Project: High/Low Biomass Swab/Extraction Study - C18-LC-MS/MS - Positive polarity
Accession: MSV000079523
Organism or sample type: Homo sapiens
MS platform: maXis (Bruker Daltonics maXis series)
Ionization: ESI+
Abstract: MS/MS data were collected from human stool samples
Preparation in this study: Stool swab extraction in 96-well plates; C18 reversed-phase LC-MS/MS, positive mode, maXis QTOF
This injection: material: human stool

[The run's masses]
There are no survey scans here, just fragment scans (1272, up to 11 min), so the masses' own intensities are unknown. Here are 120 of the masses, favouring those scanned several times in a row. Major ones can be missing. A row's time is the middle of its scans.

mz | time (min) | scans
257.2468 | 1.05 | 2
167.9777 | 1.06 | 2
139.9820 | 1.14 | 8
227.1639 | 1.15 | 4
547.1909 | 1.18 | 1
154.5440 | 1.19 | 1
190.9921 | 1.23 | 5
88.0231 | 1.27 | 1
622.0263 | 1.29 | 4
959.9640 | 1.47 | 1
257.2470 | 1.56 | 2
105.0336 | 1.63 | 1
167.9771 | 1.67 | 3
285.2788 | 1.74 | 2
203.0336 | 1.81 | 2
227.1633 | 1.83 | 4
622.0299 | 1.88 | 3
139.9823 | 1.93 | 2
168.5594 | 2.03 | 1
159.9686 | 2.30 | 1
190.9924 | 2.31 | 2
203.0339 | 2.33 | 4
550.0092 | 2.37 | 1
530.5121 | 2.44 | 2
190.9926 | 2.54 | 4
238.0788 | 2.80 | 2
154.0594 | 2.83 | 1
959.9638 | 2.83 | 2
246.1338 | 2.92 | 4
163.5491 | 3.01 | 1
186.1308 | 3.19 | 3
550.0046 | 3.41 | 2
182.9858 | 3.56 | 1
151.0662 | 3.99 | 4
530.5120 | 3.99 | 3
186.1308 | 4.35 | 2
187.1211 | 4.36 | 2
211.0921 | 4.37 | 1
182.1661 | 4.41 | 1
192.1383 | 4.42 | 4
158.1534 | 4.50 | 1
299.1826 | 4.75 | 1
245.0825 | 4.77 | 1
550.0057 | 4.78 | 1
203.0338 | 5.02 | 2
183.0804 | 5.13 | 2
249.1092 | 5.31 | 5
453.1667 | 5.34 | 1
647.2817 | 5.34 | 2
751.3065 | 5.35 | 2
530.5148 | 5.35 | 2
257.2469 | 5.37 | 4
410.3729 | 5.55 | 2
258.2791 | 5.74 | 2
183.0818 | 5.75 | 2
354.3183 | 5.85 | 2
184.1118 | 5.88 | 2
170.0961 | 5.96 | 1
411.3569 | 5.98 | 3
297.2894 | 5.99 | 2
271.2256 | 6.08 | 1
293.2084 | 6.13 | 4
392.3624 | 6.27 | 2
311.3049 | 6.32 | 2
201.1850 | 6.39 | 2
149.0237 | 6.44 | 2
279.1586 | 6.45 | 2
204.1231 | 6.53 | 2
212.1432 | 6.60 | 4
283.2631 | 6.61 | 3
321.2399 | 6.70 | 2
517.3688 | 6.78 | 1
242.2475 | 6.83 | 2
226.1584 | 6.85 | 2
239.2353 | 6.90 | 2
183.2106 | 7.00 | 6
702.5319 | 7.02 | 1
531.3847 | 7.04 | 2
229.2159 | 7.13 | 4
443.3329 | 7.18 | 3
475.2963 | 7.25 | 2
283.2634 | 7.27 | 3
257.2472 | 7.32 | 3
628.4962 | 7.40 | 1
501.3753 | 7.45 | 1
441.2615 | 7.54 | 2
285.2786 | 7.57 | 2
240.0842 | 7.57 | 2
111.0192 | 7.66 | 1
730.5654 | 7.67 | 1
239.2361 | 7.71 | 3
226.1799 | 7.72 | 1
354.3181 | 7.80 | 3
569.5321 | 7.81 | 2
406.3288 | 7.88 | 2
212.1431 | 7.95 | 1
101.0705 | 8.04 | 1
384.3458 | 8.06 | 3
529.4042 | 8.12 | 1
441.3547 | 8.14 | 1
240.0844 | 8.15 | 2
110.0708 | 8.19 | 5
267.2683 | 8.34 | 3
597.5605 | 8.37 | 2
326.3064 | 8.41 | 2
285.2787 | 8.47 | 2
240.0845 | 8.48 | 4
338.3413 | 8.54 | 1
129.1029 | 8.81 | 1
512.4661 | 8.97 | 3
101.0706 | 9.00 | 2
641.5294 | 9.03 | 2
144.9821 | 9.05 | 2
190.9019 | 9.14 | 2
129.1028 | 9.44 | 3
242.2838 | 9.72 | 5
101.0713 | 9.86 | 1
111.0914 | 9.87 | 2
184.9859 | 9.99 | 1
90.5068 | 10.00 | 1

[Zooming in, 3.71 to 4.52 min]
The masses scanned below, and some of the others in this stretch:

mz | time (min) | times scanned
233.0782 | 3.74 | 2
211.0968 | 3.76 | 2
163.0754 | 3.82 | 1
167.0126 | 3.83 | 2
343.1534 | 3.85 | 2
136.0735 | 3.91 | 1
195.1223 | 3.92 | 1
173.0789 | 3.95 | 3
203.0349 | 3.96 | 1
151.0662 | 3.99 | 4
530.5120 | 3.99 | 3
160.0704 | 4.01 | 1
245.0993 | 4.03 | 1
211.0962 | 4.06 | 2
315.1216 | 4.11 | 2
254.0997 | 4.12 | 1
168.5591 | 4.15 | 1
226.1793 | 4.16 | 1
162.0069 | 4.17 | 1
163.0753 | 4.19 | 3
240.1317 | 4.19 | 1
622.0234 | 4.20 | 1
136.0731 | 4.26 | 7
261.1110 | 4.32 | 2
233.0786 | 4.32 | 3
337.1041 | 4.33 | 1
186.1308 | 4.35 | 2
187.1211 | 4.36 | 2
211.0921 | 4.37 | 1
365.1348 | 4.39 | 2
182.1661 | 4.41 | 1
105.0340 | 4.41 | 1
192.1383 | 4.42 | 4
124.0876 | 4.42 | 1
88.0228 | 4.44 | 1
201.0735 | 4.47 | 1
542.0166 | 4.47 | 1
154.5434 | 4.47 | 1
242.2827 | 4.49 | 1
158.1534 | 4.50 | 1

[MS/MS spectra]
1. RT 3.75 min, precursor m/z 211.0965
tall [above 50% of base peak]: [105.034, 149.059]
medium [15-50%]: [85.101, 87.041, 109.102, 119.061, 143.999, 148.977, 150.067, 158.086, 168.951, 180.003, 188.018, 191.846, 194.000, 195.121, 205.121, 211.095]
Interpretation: Peaks explained: 149.059 C9H9O2+, 109.102 C8H13+, 105.034 C7H5O+. Likely formula C11H14O4 ([M+H]+, ion C11H15O4+). Some main peaks are unassigned, so the spectrum may be mixed.

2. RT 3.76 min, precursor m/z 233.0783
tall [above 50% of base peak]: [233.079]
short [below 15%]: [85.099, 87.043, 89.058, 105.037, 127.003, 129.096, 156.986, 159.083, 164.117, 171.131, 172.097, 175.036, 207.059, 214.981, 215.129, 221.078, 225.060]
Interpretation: Best ion formula, uncertain: C11H14NaO4+. This ion alone may not settle the call.

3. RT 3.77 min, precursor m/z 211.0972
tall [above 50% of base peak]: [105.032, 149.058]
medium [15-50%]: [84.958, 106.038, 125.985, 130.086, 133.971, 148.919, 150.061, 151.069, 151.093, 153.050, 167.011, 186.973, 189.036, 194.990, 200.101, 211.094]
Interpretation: Best ion formula, uncertain: C11H15O4+. This scan alone may not settle the call. Some main peaks are unassigned, so the spectrum may be mixed.

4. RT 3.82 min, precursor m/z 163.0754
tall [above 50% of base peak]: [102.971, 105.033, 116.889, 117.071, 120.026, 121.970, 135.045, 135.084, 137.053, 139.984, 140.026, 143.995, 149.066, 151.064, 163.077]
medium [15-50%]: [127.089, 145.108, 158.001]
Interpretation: Best ion formula, uncertain: C10H11O2+. This scan alone may not settle the call. Some main peaks are unassigned, so the spectrum may be mixed.

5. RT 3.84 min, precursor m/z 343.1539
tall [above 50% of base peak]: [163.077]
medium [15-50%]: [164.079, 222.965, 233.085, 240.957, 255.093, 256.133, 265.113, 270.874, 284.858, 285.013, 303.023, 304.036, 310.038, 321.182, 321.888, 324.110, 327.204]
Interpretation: Ion formula C20H23O5+; adduct and structure open. This scan alone may not settle the call. Some main peaks are unassigned, so the spectrum may be mixed.

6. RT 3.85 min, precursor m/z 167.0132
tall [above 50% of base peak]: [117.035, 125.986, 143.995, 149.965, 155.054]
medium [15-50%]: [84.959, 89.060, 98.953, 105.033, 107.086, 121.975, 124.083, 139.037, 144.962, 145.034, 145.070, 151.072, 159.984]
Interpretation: Not annotated.

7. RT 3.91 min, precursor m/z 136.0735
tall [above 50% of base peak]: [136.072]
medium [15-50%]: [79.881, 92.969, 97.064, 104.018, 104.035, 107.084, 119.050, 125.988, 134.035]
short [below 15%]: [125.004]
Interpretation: Ion formula C6H11NNaO+; adduct and structure open. This ion alone may not settle the call. Some main peaks are unassigned, so the spectrum may be mixed.

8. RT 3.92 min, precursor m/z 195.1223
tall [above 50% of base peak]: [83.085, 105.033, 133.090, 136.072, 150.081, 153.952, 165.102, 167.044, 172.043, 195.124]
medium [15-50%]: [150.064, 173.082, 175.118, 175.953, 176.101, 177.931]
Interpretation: Losses from the precursor: C2H7N to 150.064.

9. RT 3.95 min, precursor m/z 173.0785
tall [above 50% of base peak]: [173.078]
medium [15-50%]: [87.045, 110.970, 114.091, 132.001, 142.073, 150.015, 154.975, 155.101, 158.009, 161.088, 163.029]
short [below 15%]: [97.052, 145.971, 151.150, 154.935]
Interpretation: Possibly a dimer of the ion at 87.045.

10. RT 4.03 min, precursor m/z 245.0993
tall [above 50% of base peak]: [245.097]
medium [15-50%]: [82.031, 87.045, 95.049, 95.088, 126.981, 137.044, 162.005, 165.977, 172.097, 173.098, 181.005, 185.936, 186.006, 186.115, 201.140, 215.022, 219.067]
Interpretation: Fragments with one fitting formula: 87.045 C4H7O2+.

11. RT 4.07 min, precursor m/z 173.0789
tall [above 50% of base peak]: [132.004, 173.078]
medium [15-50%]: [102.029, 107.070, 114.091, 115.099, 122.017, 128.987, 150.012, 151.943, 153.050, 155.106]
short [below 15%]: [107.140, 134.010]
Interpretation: Best ion formula, uncertain: C6H14NaO4+. The call may need more than this one scan.

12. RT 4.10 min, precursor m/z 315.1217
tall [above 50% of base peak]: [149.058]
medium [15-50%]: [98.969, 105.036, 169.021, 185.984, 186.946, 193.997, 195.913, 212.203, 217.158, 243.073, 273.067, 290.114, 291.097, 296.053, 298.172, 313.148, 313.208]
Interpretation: Best ion formula, uncertain: C18H19O5+. This scan alone may not settle the call. Some main peaks are unassigned, so the spectrum may be mixed.

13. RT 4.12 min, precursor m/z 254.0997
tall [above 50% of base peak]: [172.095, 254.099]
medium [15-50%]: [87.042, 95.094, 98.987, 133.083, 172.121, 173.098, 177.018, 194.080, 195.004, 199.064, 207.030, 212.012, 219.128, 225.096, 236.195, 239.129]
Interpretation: Best ion formula, uncertain: C10H17NNaO5+. This scan alone may not settle the call. Some main peaks are unassigned, so the spectrum may be mixed.

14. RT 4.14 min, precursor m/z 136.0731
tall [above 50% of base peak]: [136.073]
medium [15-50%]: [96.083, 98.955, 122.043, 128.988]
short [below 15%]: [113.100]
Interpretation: Best ion formula, uncertain: C6H11NNaO+. This ion alone may not settle the call.

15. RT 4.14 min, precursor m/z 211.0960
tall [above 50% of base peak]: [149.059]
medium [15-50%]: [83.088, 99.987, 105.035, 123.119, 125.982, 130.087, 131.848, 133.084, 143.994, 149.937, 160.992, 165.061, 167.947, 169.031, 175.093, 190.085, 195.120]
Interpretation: Best ion formula, uncertain: C11H15O4+. This scan alone may not settle the call. Some main peaks are unassigned, so the spectrum may be mixed.

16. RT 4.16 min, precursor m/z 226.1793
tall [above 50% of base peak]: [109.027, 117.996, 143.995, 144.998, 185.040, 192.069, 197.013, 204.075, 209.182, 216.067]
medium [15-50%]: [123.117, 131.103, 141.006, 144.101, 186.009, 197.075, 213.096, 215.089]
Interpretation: Fragments with one fitting formula: 123.117 C9H15+.

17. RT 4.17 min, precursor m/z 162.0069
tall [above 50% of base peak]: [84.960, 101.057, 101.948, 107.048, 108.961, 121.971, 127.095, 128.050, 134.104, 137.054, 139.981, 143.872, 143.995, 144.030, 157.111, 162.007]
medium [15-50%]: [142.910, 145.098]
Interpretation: Losses from the precursor: H2O to 143.995.

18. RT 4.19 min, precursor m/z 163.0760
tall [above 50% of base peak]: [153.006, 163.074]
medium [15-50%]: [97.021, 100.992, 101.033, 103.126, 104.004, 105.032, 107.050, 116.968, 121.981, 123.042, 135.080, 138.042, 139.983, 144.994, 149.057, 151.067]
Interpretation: Best ion formula, uncertain: C10H11O2+. This scan alone may not settle the call. Some main peaks are unassigned, so the spectrum may be mixed.

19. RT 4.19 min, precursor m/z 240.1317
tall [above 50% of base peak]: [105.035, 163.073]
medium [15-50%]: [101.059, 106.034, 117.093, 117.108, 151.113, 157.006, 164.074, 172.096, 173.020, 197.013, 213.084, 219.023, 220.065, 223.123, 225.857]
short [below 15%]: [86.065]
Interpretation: Ion formula C13H19O4+; adduct and structure open. What was isolated is the M+1 isotope of that ion.

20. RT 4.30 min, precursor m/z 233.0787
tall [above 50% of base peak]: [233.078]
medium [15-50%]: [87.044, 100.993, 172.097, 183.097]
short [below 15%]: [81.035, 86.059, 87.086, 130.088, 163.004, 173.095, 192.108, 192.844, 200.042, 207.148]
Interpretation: Best ion formula, uncertain: C11H14NaO4+. This ion alone may not settle the call.

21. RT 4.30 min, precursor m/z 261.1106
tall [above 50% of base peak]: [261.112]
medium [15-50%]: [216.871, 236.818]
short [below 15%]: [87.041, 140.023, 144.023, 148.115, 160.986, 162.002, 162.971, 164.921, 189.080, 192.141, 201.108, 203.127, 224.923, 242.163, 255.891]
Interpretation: Best ion formula, uncertain: C13H18NaO4+. This ion alone may not settle the call.

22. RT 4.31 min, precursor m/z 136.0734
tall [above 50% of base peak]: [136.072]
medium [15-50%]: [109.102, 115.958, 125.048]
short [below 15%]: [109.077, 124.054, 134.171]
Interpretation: Unknown.

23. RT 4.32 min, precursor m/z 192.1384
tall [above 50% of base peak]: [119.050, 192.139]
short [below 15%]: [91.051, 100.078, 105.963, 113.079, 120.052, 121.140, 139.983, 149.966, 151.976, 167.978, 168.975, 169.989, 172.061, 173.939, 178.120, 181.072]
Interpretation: Ion formula C12H18NO+; adduct and structure open.

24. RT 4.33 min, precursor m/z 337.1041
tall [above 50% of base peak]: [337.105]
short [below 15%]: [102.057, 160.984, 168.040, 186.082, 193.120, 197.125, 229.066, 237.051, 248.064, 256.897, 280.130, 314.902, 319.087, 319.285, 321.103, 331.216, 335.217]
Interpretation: Best ion formula, uncertain: C18H18NaO5+. This ion alone may not settle the call.

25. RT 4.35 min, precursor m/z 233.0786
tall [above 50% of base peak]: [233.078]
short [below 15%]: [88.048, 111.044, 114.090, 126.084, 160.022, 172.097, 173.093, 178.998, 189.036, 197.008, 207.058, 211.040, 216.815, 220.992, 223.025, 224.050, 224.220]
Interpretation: Best ion formula, uncertain: C11H14NaO4+. This ion alone may not settle the call.

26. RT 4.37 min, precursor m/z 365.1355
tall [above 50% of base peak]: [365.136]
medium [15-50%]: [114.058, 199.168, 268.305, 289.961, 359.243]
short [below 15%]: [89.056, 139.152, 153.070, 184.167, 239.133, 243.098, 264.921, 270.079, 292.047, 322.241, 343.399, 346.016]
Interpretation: Best ion formula, uncertain: C20H22NaO5+. This ion alone may not settle the call. Some main peaks are unassigned, so the spectrum may be mixed.

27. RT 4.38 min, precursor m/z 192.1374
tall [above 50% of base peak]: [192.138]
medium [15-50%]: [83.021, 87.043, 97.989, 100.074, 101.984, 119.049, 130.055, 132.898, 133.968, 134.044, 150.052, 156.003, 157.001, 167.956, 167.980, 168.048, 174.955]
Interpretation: Ion formula C12H18NO+; adduct and structure open. This scan alone may not settle the call. Some main peaks are unassigned, so the spectrum may be mixed.

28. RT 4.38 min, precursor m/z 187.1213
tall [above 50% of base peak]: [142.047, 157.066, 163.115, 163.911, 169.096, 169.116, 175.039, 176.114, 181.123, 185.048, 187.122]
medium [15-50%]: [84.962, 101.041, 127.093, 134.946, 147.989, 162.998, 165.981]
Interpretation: Best ion formula, uncertain: C10H16N2Na+. This ion alone may not settle the call. Some main peaks are unassigned, so the spectrum may be mixed.

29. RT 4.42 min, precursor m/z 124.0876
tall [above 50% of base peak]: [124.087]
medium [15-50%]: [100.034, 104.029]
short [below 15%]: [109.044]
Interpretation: Best ion formula, uncertain: C6H10N3+. This scan alone may not settle the call.

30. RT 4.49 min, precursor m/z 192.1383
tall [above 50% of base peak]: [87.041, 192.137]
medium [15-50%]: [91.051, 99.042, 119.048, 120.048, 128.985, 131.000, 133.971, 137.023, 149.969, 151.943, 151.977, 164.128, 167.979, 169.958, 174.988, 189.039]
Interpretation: Best ion formula, uncertain: C12H18NO+. This scan alone may not settle the call. Some main peaks are unassigned, so the spectrum may be mixed.

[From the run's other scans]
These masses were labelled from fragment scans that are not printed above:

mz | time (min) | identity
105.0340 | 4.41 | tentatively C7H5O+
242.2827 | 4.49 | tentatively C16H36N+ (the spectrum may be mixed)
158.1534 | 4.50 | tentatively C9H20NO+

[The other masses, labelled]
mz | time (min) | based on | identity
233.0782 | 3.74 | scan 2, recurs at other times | tentatively C11H14NaO4+ (perhaps background, or a peak's tail)
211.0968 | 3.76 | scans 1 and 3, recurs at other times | probably C11H14O4 [M+H]+ (the spectrum may be mixed) (perhaps background, or a peak's tail)
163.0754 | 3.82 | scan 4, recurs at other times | tentatively C10H11O2+ (the spectrum may be mixed) (perhaps background, or a peak's tail)
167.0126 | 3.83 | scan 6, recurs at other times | unassigned (perhaps background, or a peak's tail)
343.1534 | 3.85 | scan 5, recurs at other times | probably C20H23O5+ (the spectrum may be mixed) (perhaps background, or a peak's tail)
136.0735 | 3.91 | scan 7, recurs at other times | probably C6H11NNaO+ (the spectrum may be mixed) (perhaps background, or a peak's tail)
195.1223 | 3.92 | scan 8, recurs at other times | unassigned (perhaps background, or a peak's tail)
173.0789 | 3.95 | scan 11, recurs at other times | tentatively C6H14NaO4+ (perhaps background, or a peak's tail)
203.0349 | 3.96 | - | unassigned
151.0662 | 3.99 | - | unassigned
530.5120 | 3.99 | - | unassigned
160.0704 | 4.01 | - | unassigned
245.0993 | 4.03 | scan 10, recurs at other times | unassigned (perhaps background, or a peak's tail)
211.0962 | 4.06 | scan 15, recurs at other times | tentatively C11H15O4+ (the spectrum may be mixed) (perhaps background, or a peak's tail)
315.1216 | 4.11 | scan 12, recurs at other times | tentatively C18H19O5+ (the spectrum may be mixed) (perhaps background, or a peak's tail)
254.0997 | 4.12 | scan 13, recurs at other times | tentatively C10H17NNaO5+ (the spectrum may be mixed) (perhaps background, or a peak's tail)
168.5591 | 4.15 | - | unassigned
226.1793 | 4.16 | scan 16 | unassigned
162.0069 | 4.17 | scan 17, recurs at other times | unassigned (perhaps background, or a peak's tail)
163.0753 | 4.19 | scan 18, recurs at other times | tentatively C10H11O2+ (the spectrum may be mixed) (perhaps background, or a peak's tail)
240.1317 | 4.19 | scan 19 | perhaps an isotope peak of C13H19O4+
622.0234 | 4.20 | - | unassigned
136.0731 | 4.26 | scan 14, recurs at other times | tentatively C6H11NNaO+ (perhaps background, or a peak's tail)
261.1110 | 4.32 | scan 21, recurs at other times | tentatively C13H18NaO4+ (perhaps background, or a peak's tail)
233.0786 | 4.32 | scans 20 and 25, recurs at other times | tentatively C11H14NaO4+ (perhaps background, or a peak's tail)
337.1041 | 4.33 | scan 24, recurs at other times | tentatively C18H18NaO5+ (perhaps background, or a peak's tail)
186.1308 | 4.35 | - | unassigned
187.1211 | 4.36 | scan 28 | tentatively C10H16N2Na+ (the spectrum may be mixed)
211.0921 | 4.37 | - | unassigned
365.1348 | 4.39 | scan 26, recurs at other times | tentatively C20H22NaO5+ (the spectrum may be mixed) (perhaps background, or a peak's tail)
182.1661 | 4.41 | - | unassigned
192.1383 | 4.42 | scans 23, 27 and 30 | probably C12H18NO+
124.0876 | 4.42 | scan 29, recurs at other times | tentatively C6H10N3+ (perhaps background, or a peak's tail)
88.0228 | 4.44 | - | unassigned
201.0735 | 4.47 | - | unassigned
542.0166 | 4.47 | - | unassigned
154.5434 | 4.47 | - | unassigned